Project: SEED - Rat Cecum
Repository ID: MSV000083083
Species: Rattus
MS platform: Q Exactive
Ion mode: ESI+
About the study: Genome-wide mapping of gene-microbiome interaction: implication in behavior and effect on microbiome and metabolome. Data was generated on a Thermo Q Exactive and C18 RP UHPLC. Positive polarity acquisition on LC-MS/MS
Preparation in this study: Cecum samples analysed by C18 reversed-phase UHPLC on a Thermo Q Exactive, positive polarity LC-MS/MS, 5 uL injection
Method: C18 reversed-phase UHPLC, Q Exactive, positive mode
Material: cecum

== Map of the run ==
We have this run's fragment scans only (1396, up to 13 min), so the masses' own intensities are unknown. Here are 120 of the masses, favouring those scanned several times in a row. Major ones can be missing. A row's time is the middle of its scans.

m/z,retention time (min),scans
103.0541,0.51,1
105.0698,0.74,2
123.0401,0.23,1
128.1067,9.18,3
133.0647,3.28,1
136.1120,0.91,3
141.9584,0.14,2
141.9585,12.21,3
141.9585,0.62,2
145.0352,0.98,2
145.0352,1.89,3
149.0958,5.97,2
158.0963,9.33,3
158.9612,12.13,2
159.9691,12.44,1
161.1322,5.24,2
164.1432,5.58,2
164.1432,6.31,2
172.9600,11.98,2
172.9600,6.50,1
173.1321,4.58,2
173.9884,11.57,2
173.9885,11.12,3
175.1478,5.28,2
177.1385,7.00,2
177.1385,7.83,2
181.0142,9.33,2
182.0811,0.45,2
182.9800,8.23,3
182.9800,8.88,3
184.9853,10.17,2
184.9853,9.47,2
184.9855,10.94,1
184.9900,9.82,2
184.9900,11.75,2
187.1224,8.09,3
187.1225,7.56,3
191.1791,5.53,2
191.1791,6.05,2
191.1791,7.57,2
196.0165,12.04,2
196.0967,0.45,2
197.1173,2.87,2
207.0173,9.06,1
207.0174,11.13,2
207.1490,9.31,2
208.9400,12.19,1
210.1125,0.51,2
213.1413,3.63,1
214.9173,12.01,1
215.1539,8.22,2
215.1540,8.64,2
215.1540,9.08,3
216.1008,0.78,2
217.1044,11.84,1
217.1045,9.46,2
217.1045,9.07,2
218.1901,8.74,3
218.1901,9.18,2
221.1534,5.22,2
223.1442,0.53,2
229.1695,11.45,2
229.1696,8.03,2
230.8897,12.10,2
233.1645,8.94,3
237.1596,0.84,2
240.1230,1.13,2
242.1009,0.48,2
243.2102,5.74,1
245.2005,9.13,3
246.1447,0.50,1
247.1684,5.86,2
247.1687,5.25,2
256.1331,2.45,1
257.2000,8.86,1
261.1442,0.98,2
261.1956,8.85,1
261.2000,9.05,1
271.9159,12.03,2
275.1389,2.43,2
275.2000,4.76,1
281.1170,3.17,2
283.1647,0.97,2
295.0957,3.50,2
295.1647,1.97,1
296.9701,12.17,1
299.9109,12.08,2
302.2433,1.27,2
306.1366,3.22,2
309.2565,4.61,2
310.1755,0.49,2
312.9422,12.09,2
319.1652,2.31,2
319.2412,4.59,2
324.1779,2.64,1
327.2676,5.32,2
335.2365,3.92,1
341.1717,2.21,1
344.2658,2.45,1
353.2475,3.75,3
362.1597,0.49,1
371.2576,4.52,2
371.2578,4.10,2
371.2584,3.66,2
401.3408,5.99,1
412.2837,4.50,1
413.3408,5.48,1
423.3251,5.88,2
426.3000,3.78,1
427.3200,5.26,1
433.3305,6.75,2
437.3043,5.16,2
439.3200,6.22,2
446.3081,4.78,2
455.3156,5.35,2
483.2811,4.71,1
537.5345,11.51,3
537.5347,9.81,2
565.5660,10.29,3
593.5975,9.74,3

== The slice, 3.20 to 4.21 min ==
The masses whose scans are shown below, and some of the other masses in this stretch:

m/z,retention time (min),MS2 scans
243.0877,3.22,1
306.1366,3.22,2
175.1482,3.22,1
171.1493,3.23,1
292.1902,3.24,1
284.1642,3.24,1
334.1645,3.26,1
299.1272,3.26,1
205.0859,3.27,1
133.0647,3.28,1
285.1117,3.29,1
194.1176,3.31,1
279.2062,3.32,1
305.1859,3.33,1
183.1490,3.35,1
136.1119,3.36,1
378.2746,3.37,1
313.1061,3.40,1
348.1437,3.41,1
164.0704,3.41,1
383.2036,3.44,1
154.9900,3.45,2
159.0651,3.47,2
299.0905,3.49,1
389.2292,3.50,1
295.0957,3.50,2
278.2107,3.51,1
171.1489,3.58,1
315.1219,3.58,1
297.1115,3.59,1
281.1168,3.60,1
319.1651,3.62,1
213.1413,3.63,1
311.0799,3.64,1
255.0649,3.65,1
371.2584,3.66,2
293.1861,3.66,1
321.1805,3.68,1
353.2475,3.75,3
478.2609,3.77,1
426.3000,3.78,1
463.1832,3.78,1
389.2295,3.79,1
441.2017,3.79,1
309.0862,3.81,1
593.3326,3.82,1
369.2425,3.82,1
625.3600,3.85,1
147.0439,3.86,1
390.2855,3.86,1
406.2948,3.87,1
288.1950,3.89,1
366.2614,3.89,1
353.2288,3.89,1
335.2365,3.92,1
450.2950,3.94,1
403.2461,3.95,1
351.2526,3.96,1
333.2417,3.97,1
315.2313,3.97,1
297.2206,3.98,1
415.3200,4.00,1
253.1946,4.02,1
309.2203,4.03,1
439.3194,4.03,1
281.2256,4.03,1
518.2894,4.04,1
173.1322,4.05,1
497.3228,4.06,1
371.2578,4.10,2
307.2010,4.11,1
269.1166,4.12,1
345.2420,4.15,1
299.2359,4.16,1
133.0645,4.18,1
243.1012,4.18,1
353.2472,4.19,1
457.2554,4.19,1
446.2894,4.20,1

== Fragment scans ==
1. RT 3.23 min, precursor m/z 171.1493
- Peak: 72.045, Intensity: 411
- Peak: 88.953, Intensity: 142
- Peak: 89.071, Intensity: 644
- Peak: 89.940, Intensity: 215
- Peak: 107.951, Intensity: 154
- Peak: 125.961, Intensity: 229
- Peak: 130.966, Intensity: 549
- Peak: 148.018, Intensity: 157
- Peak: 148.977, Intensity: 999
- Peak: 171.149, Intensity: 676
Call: Best ion formula, uncertain: C9H19N2O+. Some main peaks are unassigned, so the spectrum may be mixed.

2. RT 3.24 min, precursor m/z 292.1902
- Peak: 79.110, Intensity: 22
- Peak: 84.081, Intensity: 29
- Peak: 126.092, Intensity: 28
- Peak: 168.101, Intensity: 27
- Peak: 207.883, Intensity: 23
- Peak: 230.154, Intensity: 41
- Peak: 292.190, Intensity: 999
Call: C17H26NO3+; most likely C17H25NO3 as [M+H]+. No structure assigned. (p = 0.77).
Peak assignments: 84.081 C5H10N+; 126.092 C7H12NO+; 168.101 C9H14NO2+; 230.154 C15H20NO+ loss of C2H6O2; 292.190 C17H26NO3+ precursor

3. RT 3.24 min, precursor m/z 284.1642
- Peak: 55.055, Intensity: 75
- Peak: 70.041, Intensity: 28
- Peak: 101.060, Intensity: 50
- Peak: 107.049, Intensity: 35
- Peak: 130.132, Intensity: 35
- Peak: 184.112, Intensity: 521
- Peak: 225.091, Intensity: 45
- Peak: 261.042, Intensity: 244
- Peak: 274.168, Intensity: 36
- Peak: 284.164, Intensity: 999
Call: C18H22NO2+; most likely C18H22NO2 as [M]+. No structure assigned. (p = 0.82).
Chance of each structure for C18H22NO2 [M]+: 15% Cc1cc(-c2ccccc2)cc(C)[n+]1CCCCC(=O)O (in silico); 85% other
Peak assignments: 55.055 C4H7+; 101.060 C5H9O2+; 107.049 C7H7O+; 184.112 C13H14N+; 225.091 C15H13O2+ loss of C3H9N; 284.164 C18H22NO2+ precursor

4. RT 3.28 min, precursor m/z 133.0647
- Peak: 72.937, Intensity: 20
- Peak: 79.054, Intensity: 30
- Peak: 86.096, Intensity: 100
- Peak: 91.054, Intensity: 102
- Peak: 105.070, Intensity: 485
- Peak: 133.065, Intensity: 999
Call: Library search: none. No formula scored well. Mass differences fit CO to 105.070, C2H2O to 91.054. By mass alone: 105.070 C8H9+, 91.054 C7H7+, 86.096 C5H12N+, 79.054 C6H7+.

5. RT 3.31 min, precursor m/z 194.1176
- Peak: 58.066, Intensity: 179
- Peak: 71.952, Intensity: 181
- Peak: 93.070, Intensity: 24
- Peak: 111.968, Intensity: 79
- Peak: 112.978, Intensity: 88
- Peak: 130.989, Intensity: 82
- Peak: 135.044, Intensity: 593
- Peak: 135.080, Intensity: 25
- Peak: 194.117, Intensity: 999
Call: C11H16NO2+; most likely C11H16NO2 as [M]+. No structure assigned. (p = 0.81).
Chance of each structure for C11H16NO2 [M]+: 48% (4-carboxyphenyl)methyl-trimethylazanium, C[N+](C)(C)Cc1ccc(C(=O)O)cc1; 3% (3-carboxyphenyl)methyl-trimethylazanium, C[N+](C)(C)Cc1cccc(C(=O)O)c1; 49% other
Peak assignments: 58.066 C3H8N+; 93.070 C7H9+; 135.044 C8H7O2+ loss of C3H9N; 135.080 C9H11O+ loss of C2H5NO; 194.117 C11H16NO2+ precursor

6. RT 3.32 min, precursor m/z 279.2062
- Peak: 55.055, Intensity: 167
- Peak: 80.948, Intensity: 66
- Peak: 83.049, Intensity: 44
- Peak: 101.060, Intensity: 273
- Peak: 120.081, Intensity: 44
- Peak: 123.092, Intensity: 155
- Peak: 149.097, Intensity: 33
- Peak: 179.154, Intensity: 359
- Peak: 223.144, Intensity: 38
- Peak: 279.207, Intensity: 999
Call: Best ion formula, uncertain: C16H27N2O2+. (p = 0.87).
Peak assignments: 55.055 C4H7+; 83.049 C5H7O+; 101.060 C5H9O2+; 120.081 C8H10N+; 123.092 C7H11N2+; 149.097 C10H13O+; 179.154 C11H19N2+; 223.144 C12H19N2O2+ loss of C4H8; 279.207 C16H27N2O2+ precursor

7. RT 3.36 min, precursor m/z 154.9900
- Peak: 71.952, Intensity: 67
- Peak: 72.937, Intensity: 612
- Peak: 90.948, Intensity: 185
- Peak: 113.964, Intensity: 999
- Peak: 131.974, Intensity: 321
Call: Reads as inorganic or metal-containing ion. (p = 0.80)

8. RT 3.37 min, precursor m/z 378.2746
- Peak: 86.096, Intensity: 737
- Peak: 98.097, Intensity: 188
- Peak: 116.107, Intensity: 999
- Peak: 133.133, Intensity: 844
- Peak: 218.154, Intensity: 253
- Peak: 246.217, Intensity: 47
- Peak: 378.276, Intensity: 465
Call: C21H36N3O3+; most likely C21H35N3O3 as [M+H]+. No structure assigned. (p = 0.98).
Peak assignments: 86.096 C5H12N+; 98.097 C6H12N+; 116.107 C6H14NO+; 133.133 C6H17N2O+; 218.154 C14H20NO+; 246.217 C12H28N3O2+; 378.276 C21H36N3O3+ precursor

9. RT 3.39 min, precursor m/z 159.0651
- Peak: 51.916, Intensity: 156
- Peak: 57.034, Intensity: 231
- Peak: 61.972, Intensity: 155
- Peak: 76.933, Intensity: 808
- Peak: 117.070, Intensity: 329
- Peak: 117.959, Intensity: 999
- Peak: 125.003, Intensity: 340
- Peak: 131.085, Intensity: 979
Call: Best ion formula, uncertain: C7H11O4+. A better scan would help confirm this.

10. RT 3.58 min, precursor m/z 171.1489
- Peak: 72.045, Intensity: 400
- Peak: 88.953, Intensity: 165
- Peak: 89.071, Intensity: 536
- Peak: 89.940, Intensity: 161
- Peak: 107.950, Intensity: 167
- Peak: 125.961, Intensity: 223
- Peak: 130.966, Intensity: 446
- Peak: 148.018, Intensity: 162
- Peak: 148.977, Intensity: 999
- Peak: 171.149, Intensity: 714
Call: Best ion formula, uncertain: C9H19N2O+. Some main peaks are unassigned, so the spectrum may be mixed.

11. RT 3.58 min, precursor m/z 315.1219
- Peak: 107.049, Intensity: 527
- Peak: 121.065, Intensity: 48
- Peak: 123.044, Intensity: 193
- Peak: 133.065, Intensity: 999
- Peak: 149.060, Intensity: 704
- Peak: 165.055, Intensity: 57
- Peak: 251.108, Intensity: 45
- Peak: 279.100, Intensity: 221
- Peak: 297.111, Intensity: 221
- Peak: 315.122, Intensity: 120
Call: C18H19O5+; most likely C18H18O5 as [M+H]+. No structure assigned. (p = 0.97). Class: Furanoid lignans.
Chance of each structure for C18H18O5 [M+H]+: 26% 5-Hydroxyenterolactone, O=C1OCC(Cc2cccc(O)c2)C1Cc1cc(O)cc(O)c1; 10% 4'-Hydroxyenterolactone, O=C1OCC(Cc2ccc(O)c(O)c2)C1Cc1cccc(O)c1; 8% 4-Hydroxyenterolactone, O=C1OCC(Cc2cccc(O)c2)C1Cc1ccc(O)c(O)c1; 4% 6'-Hydroxyenterolactone, O=C1OCC(Cc2cc(O)ccc2O)C1Cc1cccc(O)c1; 4% 6-Hydroxyenterolactone, O=C1OCC(Cc2cccc(O)c2)C1Cc1cc(O)ccc1O; 48% other
Peak assignments: 107.049 C7H7O+; 121.065 C8H9O+; 123.044 C7H7O2+; 133.065 C9H9O+; 149.060 C9H9O2+; 165.055 C9H9O3+; 297.111 C18H17O4+ loss of H2O; 315.122 C18H19O5+ precursor

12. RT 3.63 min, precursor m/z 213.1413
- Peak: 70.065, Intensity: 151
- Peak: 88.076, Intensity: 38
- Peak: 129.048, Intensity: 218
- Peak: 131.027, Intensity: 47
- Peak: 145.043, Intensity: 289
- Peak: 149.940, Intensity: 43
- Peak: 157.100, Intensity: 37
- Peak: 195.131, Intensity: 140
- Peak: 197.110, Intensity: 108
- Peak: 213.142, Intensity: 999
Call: Reads as inorganic or metal-containing ion. A better scan would help confirm this. (p = 0.78)

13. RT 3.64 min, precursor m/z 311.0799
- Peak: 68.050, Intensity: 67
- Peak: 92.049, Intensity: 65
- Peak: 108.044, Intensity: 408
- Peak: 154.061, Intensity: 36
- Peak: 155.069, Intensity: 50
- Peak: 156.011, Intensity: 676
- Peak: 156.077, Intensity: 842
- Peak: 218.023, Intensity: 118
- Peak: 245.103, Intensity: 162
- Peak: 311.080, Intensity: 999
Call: Putatively Sulfadimethoxine (C12H14N4O4S, [M+H]+): O=S(=O)(Nc1cc(OC)nc(OC)n1)c1ccc(N)cc1 Could also be Sulfadoxine (COc1ncnc(NS(=O)(=O)c2ccc(N)cc2)c1OC). Compound class: Benzenoids > Benzene and substituted derivatives.
Peak assignments: 92.049 C6H6N+; 108.044 C6H6NO+; 154.061 C6H8N3O2+; 156.011 C6H6NO2S+; 156.077 C6H10N3O2+; 218.023 C6H8N3O4S+ loss of C6H7N; 245.103 C12H13N4O2+ loss of H2O2S; 311.080 C12H15N4O4S+ precursor

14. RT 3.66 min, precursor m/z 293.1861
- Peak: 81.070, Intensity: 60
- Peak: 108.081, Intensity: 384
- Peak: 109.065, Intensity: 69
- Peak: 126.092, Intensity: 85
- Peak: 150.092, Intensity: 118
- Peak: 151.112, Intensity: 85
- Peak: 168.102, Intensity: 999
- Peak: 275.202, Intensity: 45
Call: Composition C16H25N2O3+; not identified further. (p = 0.98).
Peak assignments: 81.070 C6H9+; 108.081 C7H10N+; 109.065 C7H9O+; 126.092 C7H12NO+; 150.092 C9H12NO+; 151.112 C10H15O+; 168.102 C9H14NO2+

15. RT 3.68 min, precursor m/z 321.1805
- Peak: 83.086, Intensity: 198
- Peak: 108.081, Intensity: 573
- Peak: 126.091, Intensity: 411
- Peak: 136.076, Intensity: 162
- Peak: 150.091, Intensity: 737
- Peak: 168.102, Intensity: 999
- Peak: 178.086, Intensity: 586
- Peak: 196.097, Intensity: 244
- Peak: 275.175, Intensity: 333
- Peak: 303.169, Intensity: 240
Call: C17H25N2O4+; most likely C17H24N2O4 as [M+H]+. No structure assigned. (p = 0.92).
Peak assignments: 83.086 C6H11+; 108.081 C7H10N+; 126.091 C7H12NO+; 136.076 C8H10NO+; 150.091 C9H12NO+; 168.102 C9H14NO2+; 178.086 C10H12NO2+; 196.097 C10H14NO3+; 275.175 C16H23N2O2+ loss of CH2O2; 303.169 C17H23N2O3+ loss of H2O

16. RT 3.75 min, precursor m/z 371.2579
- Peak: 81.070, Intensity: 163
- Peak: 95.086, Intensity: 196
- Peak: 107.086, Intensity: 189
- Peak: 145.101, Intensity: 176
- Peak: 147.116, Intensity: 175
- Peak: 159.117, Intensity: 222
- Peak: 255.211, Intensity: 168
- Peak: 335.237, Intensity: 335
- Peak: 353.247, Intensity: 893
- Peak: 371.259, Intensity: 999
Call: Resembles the [M+H]+ spectrum of 9-acetyl-17-hydroxy-10,14-dimethyl-20-oxahexacyclo[11.9.0.0<2,10>.0<4,9>.0<14, 19>.0<19,21>]docosane (CC(=O)C12CCCCC1CC1C3CC4OC45CC(O)CCC5(C)C3CCC12C, m/z 387.2894); the precursor differs by -CH4. (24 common, 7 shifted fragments) Ion C24H35O3+, neutral C24H34O3. Treat the relationship as a lead only.
Peak assignments: 81.070 C6H9+; 95.086 C7H11+; 107.086 C8H11+; 145.101 C11H13+; 147.116 C11H15+; 159.117 C12H15+; 335.237 C24H31O+ loss of 2 H2O; 353.247 C24H33O2+ loss of H2O; 371.259 C24H35O3+ precursor

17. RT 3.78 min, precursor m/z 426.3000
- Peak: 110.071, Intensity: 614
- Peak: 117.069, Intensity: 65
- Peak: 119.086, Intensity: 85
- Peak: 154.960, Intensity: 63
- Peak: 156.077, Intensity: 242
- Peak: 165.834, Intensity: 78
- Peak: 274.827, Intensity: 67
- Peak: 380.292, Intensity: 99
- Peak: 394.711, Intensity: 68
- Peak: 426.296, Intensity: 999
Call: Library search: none. No formula scored well. By mass alone: 119.086 C9H11+, 110.071 C5H8N3+.

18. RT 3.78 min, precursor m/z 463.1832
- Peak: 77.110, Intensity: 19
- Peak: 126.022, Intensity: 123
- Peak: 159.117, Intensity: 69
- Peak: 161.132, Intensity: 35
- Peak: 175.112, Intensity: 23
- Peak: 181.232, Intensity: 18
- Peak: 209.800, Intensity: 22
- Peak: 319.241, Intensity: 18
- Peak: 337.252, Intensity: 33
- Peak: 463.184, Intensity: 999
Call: [M+Na]+ of C24H28N2O6; best candidate, uncertain: Diferuloyl putrescine, COc1cc(C=CC(=O)NCCCCNC(=O)C=Cc2ccc(O)c(OC)c2)ccc1O. (p = 0.53). Class: Cinnamic acids and derivatives. Another ion of the same compound would help confirm this.
Peak assignments: 159.117 C12H15+; 161.132 C12H17+; 175.112 C12H15O+; 463.184 C24H28N2NaO6+ precursor

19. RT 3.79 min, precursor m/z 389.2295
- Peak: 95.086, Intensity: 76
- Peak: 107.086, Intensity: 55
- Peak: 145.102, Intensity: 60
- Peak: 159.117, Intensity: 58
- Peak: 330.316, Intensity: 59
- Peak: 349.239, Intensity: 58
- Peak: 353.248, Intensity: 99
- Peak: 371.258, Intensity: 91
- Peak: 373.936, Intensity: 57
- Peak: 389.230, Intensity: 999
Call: Best ion formula, uncertain: C21H34NaO5+.

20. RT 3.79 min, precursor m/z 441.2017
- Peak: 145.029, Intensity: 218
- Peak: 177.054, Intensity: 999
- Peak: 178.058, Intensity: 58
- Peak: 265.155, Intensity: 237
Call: Appears at about the same time as scan 18, and together they fit one molecule, C24H28N2O6, as [M+Na]+ there and [M+H]+ here. Best structure, with high confidence: Diferuloyl putrescine, COc1cc(C=CC(=O)NCCCCNC(=O)C=Cc2ccc(O)c(OC)c2)ccc1O (C24H28N2O6, [M+H]+). (p = 0.94). Class: Cinnamic acids and derivatives.
Chance of each structure for C24H28N2O6 [M+H]+: 94% Diferuloyl putrescine, COc1cc(C=CC(=O)NCCCCNC(=O)C=Cc2ccc(O)c(OC)c2)ccc1O; 6% other
Peak assignments: 145.029 C9H5O2+; 177.054 C10H9O3+ feruloyl acylium; 265.155 C14H21N2O3+

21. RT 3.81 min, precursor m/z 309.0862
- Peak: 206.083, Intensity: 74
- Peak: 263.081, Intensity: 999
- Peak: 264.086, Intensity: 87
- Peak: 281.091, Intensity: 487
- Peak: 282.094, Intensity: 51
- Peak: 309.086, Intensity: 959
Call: Likely Flazin, O=C(O)c1cc2c([nH]c3ccccc32)c(-c2ccc(CO)o2)n1 (C17H12N2O4, [M+H]+). (p = 0.75).
Chance of each structure for C17H12N2O4 [M+H]+: 75% Flazin, O=C(O)c1cc2c([nH]c3ccccc32)c(-c2ccc(CO)o2)n1; 25% other
Peak assignments: 263.081 C16H11N2O2+ loss of CH2O2; 281.091 C16H13N2O3+ loss of CO; 309.086 C17H13N2O4+ precursor

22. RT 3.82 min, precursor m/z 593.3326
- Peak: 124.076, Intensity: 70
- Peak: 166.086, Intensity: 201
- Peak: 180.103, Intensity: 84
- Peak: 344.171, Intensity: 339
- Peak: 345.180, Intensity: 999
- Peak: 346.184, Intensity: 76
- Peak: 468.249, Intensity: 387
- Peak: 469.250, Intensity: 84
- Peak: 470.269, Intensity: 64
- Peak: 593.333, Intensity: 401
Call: [M+H]+ of C33H44N4O6; best candidate, uncertain: Urobilinogen, CCC1=C(C)C(Cc2[nH]c(Cc3[nH]c(CC4NC(=O)C(C)=C4CC)c(C)c3CCC(=O)O)c(CCC(=O)O)c2C)NC1=O. (p = 0.52). Class: Tetrapyrroles and derivatives.
Chance of each structure for C33H44N4O6 [M+H]+: 52% Urobilinogen, CCC1=C(C)C(Cc2[nH]c(Cc3[nH]c(CC4NC(=O)C(C)=C4CC)c(C)c3CCC(=O)O)c(CCC(=O)O)c2C)NC1=O; 48% other
Peak assignments: 124.076 C7H10NO+; 166.086 C9H12NO2+; 344.171 C19H24N2O4+•; 345.180 C19H25N2O4+; 468.249 C26H34N3O5+; 470.269 C31H36NO3+; 593.333 C33H45N4O6+ precursor

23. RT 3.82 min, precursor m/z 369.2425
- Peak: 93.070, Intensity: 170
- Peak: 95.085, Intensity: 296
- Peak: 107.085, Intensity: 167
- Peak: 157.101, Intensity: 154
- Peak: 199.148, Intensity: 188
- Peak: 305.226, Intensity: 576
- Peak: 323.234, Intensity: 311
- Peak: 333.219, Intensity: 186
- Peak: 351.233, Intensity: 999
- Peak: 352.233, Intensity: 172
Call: C24H33O3+; most likely C24H36O5 as [M+H-2H2O]+. No structure assigned. (p = 0.75). Class: Steroids and steroid derivatives.
Peak assignments: 93.070 C7H9+; 95.085 C7H11+; 107.085 C8H11+; 157.101 C12H13+; 199.148 C15H19+; 305.226 C23H29+ loss of CH2O2 + H2O; 351.233 C24H31O2+ loss of H2O

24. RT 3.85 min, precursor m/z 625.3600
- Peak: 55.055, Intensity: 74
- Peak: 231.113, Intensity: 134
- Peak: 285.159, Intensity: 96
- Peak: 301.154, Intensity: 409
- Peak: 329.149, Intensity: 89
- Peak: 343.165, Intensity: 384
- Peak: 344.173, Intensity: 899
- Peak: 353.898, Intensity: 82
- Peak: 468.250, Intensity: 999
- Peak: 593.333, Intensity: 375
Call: C34H49N4O7+; most likely C34H48N4O7 as [M+H]+. No structure assigned. (p = 0.97). Class: Tetrapyrroles and derivatives.
Peak assignments: 55.055 C4H7+; 231.113 C13H15N2O2+; 285.159 C17H21N2O2+; 301.154 C17H21N2O3+; 329.149 C18H21N2O4+; 343.165 C19H23N2O4+; 344.173 C19H24N2O4+•; 468.250 C26H34N3O5+; 593.333 C33H45N4O6+ loss of CH4O

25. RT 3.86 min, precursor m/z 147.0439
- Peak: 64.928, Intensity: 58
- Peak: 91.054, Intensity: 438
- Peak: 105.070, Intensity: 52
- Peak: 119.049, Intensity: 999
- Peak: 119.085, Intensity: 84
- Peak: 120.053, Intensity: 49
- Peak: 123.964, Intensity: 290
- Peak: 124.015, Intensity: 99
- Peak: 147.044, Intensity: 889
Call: Composition C9H7O2+; not identified further. (p = 1.00).
Peak assignments: 91.054 C7H7+ loss of C2O2; 119.049 C8H7O+ loss of CO; 147.044 C9H7O2+ precursor

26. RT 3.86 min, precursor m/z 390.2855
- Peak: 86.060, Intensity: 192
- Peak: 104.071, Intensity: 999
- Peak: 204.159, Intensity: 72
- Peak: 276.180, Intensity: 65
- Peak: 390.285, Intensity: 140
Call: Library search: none. Tentative formulas, best first: C20H40NO6+ 0.54. Assuming C20H40NO6+: peaks explained: 276.180 C13H26NO5+, 204.159 C10H22NO3+, 104.071 C4H10NO2+, 86.060 C4H8NO+.

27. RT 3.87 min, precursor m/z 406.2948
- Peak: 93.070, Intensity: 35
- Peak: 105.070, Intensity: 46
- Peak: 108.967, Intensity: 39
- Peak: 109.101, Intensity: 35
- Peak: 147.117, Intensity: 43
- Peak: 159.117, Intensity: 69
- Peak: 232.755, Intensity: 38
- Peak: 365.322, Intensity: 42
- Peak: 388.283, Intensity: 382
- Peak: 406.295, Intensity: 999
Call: C24H40NO4+; most likely C24H39NO4 as [M+H]+. No structure assigned. (p = 0.86).
Chance of each structure for C24H39NO4 [M+H]+: 10% CCCCCC(O)C=CC1C(O)CC2C1CC1CCCC(C(=O)O)(C3CCC3)N12; 4% O=C(O)C1CCCC2CC3C(C=CC(O)CCCC4CCCCC4)C(O)CC3N21; 3% CC(CCC(=O)O)C1CCC2C3C(=NO)CC4CC(O)CCC4(C)C3CCC12C; 3% CC(CCC(=O)O)C1CCC2C3NC(=O)CC4CC(O)CCC4(C)C3CCC12C; 80% other
Peak assignments: 93.070 C7H9+; 105.070 C8H9+; 109.101 C8H13+; 147.117 C11H15+; 159.117 C12H15+; 388.283 C24H38NO3+ loss of H2O; 406.295 C24H40NO4+ precursor

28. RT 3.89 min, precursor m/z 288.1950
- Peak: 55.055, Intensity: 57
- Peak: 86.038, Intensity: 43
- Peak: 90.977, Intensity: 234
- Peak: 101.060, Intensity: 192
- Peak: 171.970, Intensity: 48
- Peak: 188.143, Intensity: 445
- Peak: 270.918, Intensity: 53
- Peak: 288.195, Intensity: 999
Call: Best ion formula, uncertain: C18H26NO2+. A better scan would help confirm this. (p = 0.75).
Peak assignments: 55.055 C4H7+; 101.060 C5H9O2+; 188.143 C13H18N+; 288.195 C18H26NO2+ precursor

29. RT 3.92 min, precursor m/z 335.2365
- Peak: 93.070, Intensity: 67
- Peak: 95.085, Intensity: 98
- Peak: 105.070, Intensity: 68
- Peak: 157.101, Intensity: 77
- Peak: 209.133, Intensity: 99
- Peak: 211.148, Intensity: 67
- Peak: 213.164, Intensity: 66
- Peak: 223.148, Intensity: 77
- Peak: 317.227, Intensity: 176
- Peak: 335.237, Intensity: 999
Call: Composition C24H31O+; not identified further. (p = 0.97).
Peak assignments: 93.070 C7H9+; 95.085 C7H11+; 105.070 C8H9+; 157.101 C12H13+; 209.133 C16H17+; 211.148 C16H19+; 213.164 C16H21+; 223.148 C17H19+; 317.227 C24H29+ loss of H2O; 335.237 C24H31O+ precursor

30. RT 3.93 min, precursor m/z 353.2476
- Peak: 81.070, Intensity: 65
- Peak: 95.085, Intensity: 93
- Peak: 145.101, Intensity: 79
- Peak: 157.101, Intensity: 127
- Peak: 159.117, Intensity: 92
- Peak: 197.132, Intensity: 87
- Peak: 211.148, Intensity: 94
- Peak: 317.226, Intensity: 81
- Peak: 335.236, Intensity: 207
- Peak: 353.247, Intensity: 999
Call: Composition C24H33O2+; not identified further. (p = 0.99). Class: Steroids and steroid derivatives.
Peak assignments: 81.070 C6H9+; 95.085 C7H11+; 145.101 C11H13+; 157.101 C12H13+; 159.117 C12H15+; 197.132 C15H17+; 211.148 C16H19+; 317.226 C24H29+ loss of 2 H2O; 335.236 C24H31O+ loss of H2O; 353.247 C24H33O2+ precursor

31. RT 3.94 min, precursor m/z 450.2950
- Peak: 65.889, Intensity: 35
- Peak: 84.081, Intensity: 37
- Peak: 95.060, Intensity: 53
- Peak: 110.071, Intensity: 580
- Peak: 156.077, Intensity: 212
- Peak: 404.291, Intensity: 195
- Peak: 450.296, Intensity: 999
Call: C24H40N3O5+; most likely C24H39N3O5 as [M+H]+. No structure assigned. (p = 0.75). Class: Carboxylic acids and derivatives.
Peak assignments: 84.081 C5H10N+; 95.060 C5H7N2+; 110.071 C5H8N3+; 156.077 C6H10N3O2+; 404.291 C23H38N3O3+ loss of CH2O2; 450.296 C24H40N3O5+ precursor

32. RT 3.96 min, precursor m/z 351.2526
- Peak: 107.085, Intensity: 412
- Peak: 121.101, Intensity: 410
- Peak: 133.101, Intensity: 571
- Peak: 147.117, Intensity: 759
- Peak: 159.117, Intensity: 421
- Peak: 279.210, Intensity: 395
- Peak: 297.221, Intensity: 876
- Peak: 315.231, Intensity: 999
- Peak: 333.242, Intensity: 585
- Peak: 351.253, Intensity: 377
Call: C21H35O4+; most likely C21H34O4 as [M+H]+. No structure assigned. (p = 0.95). Class: Steroids and steroid derivatives.
Chance of each structure for C21H34O4 [M+H]+: 30% 3alpha,20alpha,21-Trihydroxy-5beta-pregnane-11-one, CC12CC(=O)C3C(CCC4CC(O)CCC43C)C1CCC2C(O)CO; 7% Pregnanetriolone, CC(O)C1(O)CCC2C3CCC4CC(O)CCC4(C)C3C(=O)CC21C; 63% other
Peak assignments: 107.085 C8H11+; 121.101 C9H13+; 133.101 C10H13+; 147.117 C11H15+; 159.117 C12H15+; 279.210 C21H27+; 297.221 C21H29O+ loss of 3 H2O; 315.231 C21H31O2+ loss of 2 H2O; 333.242 C21H33O3+ loss of H2O; 351.253 C21H35O4+ precursor

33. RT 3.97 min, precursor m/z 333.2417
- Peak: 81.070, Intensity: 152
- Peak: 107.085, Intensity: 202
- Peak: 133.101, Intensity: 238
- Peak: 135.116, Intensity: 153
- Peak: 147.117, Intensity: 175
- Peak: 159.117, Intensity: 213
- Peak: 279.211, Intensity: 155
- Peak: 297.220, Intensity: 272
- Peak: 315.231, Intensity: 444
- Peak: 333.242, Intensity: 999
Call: Comes out with scan 32, and together they fit one molecule, C21H34O4, as [M+H]+ there and [M+H-H2O]+ here. So this ion is probably C21H33O3+.
Peak assignments: 81.070 C6H9+; 107.085 C8H11+; 133.101 C10H13+; 135.116 C10H15+; 147.117 C11H15+; 159.117 C12H15+; 279.211 C21H27+ loss of 3 H2O; 297.220 C21H29O+ loss of 2 H2O; 315.231 C21H31O2+ loss of H2O; 333.242 C21H33O3+ precursor

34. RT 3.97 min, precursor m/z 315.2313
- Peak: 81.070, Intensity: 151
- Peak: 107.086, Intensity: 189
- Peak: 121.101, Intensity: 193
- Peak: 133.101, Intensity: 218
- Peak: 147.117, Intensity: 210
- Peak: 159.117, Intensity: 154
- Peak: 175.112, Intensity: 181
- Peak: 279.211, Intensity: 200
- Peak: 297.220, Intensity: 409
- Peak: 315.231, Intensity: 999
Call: Appears at about the same time as scan 32, and the two masses fit one molecule, C21H34O4, as [M+H]+ there and [M+H-2H2O]+ here. So this ion is probably C21H31O2+.
Peak assignments: 81.070 C6H9+; 107.086 C8H11+; 121.101 C9H13+; 133.101 C10H13+; 147.117 C11H15+; 159.117 C12H15+; 175.112 C12H15O+; 279.211 C21H27+ loss of 2 H2O; 297.220 C21H29O+ loss of H2O; 315.231 C21H31O2+ precursor

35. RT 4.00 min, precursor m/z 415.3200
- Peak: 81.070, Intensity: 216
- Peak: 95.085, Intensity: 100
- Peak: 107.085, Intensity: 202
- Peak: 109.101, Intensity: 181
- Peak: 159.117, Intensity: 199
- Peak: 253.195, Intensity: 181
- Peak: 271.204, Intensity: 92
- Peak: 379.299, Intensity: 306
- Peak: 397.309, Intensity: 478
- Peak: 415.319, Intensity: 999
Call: Composition C27H43O3+; not identified further. (p = 1.00). Class: Steroids and steroid derivatives.
Peak assignments: 81.070 C6H9+; 95.085 C7H11+; 107.085 C8H11+; 109.101 C8H13+; 159.117 C12H15+; 253.195 C19H25+; 379.299 C27H39O+ loss of 2 H2O; 397.309 C27H41O2+ loss of H2O; 415.319 C27H43O3+ precursor

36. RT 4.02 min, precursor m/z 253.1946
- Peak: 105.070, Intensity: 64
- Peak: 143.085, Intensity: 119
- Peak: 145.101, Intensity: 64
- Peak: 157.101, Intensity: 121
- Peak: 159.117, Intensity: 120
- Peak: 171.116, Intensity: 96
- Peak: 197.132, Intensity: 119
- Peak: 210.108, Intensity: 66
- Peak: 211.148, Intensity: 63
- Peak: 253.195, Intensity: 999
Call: Composition C19H25+; not identified further. (p = 1.00).
Chance of each structure: 45% Dehydroepiandrosterone, CC12CCC3C(CC=C4CC(O)CCC43C)C1CCC2=O as [M+H-2H2O]+; 3% Cc1ccc2c(c1)C(O)CC1C2CCC2(C)CCCC12 as [M+H-H2O]+; 52% other
Peak assignments: 105.070 C8H9+; 143.085 C11H11+; 145.101 C11H13+; 157.101 C12H13+ loss of C7H12; 159.117 C12H15+ loss of C7H10; 171.116 C13H15+ loss of C6H10; 197.132 C15H17+ loss of C4H8; 211.148 C16H19+ loss of C3H6; 253.195 C19H25+ precursor

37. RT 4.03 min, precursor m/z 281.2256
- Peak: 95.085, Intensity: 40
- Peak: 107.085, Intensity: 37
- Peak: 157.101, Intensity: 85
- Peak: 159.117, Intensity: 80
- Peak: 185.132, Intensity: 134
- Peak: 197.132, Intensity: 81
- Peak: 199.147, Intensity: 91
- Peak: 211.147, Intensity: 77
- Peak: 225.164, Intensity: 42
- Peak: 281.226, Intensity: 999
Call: Composition C21H29+; not identified further. (p = 1.00).
Peak assignments: 95.085 C7H11+; 107.085 C8H11+; 157.101 C12H13+; 159.117 C12H15+; 185.132 C14H17+ loss of C7H12; 197.132 C15H17+ loss of C6H12; 199.147 C15H19+ loss of C6H10; 211.147 C16H19+ loss of C5H10; 225.164 C17H21+ loss of C4H8; 281.226 C21H29+ precursor

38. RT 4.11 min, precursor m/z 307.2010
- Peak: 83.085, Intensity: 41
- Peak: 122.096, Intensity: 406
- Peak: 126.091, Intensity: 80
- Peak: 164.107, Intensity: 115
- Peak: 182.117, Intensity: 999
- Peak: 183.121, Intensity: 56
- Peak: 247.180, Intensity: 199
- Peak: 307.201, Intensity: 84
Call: Best ion formula, uncertain: C17H27N2O3+. (p = 0.51).
Peak assignments: 83.085 C6H11+; 122.096 C8H12N+; 126.091 C7H12NO+; 164.107 C10H14NO+; 182.117 C10H16NO2+; 247.180 C15H23N2O+ loss of C2H4O2; 307.201 C17H27N2O3+ precursor

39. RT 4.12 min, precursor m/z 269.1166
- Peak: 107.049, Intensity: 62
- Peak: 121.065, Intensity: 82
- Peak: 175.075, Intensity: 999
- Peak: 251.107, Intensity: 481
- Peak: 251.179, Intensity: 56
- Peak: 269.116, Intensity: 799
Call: Composition C17H17O3+; not identified further. (p = 1.00).
Chance of each structure: 29% Diphenolic acid, CC(CCC(=O)O)(c1ccc(O)cc1)c1ccc(O)cc1 as [M+H-H2O]+; 6% CC(=O)C(=Cc1ccc(O)cc1)Cc1ccc(O)cc1 as [M+H]+; 65% other
Peak assignments: 107.049 C7H7O+; 121.065 C8H9O+; 175.075 C11H11O2+ loss of C6H6O; 251.107 C17H15O2+ loss of H2O; 269.116 C17H17O3+ precursor

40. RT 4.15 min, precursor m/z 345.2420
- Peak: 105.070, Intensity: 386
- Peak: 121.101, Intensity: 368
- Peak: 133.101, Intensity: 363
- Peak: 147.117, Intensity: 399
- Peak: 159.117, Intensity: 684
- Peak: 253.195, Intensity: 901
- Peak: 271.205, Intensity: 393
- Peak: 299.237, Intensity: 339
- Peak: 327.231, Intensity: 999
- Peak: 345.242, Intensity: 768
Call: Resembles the [M+H]+ spectrum of 9-acetyl-17-hydroxy-10,14-dimethyl-20-oxahexacyclo[11.9.0.0<2,10>.0<4,9>.0<14, 19>.0<19,21>]docosane (CC(=O)C12CCCCC1CC1C3CC4OC45CC(O)CCC5(C)C3CCC12C, m/z 387.2894); the precursor differs by -C3H6. (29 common, 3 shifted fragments) Likely C22H32O3, observed as [M+H]+. The link is tentative.
Peak assignments: 105.070 C8H9+; 121.101 C9H13+; 133.101 C10H13+; 147.117 C11H15+; 159.117 C12H15+; 327.231 C22H31O2+ loss of H2O; 345.242 C22H33O3+ precursor

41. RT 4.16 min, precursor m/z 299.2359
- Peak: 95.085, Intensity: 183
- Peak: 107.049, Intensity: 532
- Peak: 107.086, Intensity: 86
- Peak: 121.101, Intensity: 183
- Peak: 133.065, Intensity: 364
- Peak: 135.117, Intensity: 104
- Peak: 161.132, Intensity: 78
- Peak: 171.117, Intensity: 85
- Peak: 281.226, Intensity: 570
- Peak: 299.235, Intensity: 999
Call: Composition C21H31O+; not identified further. (p = 1.00). Class: Steroids and steroid derivatives.
Peak assignments: 95.085 C7H11+; 107.049 C7H7O+; 107.086 C8H11+; 121.101 C9H13+; 133.065 C9H9O+; 135.117 C10H15+; 161.132 C12H17+; 171.117 C13H15+; 281.226 C21H29+ loss of H2O; 299.235 C21H31O+ precursor

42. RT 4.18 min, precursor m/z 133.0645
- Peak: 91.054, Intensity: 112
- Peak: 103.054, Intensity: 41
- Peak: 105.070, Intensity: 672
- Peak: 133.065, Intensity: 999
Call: Composition C9H9O+; not identified further. (p = 1.00).
Peak assignments: 91.054 C7H7+ loss of C2H2O; 103.054 C8H7+ loss of CH2O; 105.070 C8H9+ loss of CO; 133.065 C9H9O+ precursor

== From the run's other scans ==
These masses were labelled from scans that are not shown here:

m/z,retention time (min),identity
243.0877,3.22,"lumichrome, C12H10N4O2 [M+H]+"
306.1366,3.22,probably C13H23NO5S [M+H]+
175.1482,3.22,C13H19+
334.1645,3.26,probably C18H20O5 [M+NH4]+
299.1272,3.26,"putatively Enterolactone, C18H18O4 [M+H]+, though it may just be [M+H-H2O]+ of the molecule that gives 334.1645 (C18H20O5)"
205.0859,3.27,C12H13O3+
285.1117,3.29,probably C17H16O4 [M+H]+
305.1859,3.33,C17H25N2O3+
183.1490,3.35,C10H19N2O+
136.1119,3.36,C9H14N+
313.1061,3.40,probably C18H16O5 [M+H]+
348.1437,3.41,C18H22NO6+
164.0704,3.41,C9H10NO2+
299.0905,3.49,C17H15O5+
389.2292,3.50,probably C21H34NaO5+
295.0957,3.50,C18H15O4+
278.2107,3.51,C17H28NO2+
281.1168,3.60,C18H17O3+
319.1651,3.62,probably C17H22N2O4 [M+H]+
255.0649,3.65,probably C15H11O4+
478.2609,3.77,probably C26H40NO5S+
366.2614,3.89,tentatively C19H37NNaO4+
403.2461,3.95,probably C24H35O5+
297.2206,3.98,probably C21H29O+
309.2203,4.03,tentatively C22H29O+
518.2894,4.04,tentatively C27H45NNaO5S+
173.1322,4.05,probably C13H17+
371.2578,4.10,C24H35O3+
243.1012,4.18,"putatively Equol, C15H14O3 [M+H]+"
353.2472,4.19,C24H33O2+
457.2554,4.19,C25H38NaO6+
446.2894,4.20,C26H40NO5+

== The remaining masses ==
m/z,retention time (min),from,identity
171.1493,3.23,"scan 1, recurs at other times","tentatively C9H19N2O+ (the spectrum may be mixed) (perhaps background, or a peak's tail)"
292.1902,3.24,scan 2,probably C17H25NO3 [M+H]+
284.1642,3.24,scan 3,probably C18H22NO2 [M]+
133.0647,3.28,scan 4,not assigned
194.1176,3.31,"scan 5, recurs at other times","probably C11H16NO2 [M]+ (perhaps background, or a peak's tail)"
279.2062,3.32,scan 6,tentatively C16H27N2O2+
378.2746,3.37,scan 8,probably C21H35N3O3 [M+H]+
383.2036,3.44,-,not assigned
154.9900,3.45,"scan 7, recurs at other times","probably an inorganic or metal-containing ion (perhaps background, or a peak's tail)"
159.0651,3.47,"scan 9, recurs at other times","tentatively C7H11O4+ (perhaps background, or a peak's tail)"
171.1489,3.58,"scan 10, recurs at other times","tentatively C9H19N2O+ (the spectrum may be mixed) (perhaps background, or a peak's tail)"
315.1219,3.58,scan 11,probably C18H18O5 [M+H]+
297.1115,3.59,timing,probably [M+H-H2O]+ of the molecule that gives 315.1219 (C18H18O5)
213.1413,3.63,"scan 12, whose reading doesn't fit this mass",not assigned
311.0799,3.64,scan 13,"putatively Sulfadimethoxine or an isomer, C12H14N4O4S [M+H]+, often an added standard"
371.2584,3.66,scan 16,probably C24H34O3 [M+H]+
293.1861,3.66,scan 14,C16H25N2O3+
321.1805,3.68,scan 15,probably C17H24N2O4 [M+H]+
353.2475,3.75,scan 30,C24H33O2+
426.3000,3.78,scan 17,not assigned
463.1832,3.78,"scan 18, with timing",probably [M+Na]+ of the molecule that gives 441.2017 (Diferuloyl putrescine)
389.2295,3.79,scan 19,tentatively C21H34NaO5+
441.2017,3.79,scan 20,"Diferuloyl putrescine, C24H28N2O6 [M+H]+"
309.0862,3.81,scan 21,"likely Flazin, C17H12N2O4 [M+H]+"
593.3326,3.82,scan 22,"tentatively Urobilinogen, C33H44N4O6 [M+H]+"
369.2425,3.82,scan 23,probably C24H36O5 [M+H-2H2O]+
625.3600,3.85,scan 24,probably C34H48N4O7 [M+H]+
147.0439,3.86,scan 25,C9H7O2+
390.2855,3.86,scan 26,not assigned
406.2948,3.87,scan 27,probably C24H39NO4 [M+H]+
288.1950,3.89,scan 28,tentatively C18H26NO2+
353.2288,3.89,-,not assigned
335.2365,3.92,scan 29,C24H31O+
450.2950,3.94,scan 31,probably C24H39N3O5 [M+H]+
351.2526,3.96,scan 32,probably C21H34O4 [M+H]+
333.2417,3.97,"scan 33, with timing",probably [M+H-H2O]+ of the molecule that gives 351.2526 (C21H34O4)
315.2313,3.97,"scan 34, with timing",probably [M+H-2H2O]+ of the molecule that gives 351.2526 (C21H34O4)
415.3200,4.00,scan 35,C27H43O3+
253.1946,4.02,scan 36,C19H25+
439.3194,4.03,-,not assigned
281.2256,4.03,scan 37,C21H29+
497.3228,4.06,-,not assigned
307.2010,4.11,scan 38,tentatively C17H27N2O3+
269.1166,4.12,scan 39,C17H17O3+
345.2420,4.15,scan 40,probably C22H32O3 [M+H]+
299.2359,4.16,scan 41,C21H31O+
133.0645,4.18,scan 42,C9H9O+

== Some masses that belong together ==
- At 3.58 min, 2 masses probably come from one molecule, C18H18O5: 315.1219 [M+H]+ and 297.1115 [M+H-H2O]+.
- At 3.79 min, 2 masses probably come from one molecule, Diferuloyl putrescine (C24H28N2O6): 441.2017 [M+H]+ and 463.1832 [M+Na]+.
- At 3.96 min, 3 masses probably come from one molecule, C21H34O4: 351.2526 [M+H]+, 333.2417 [M+H-H2O]+ and 315.2313 [M+H-2H2O]+.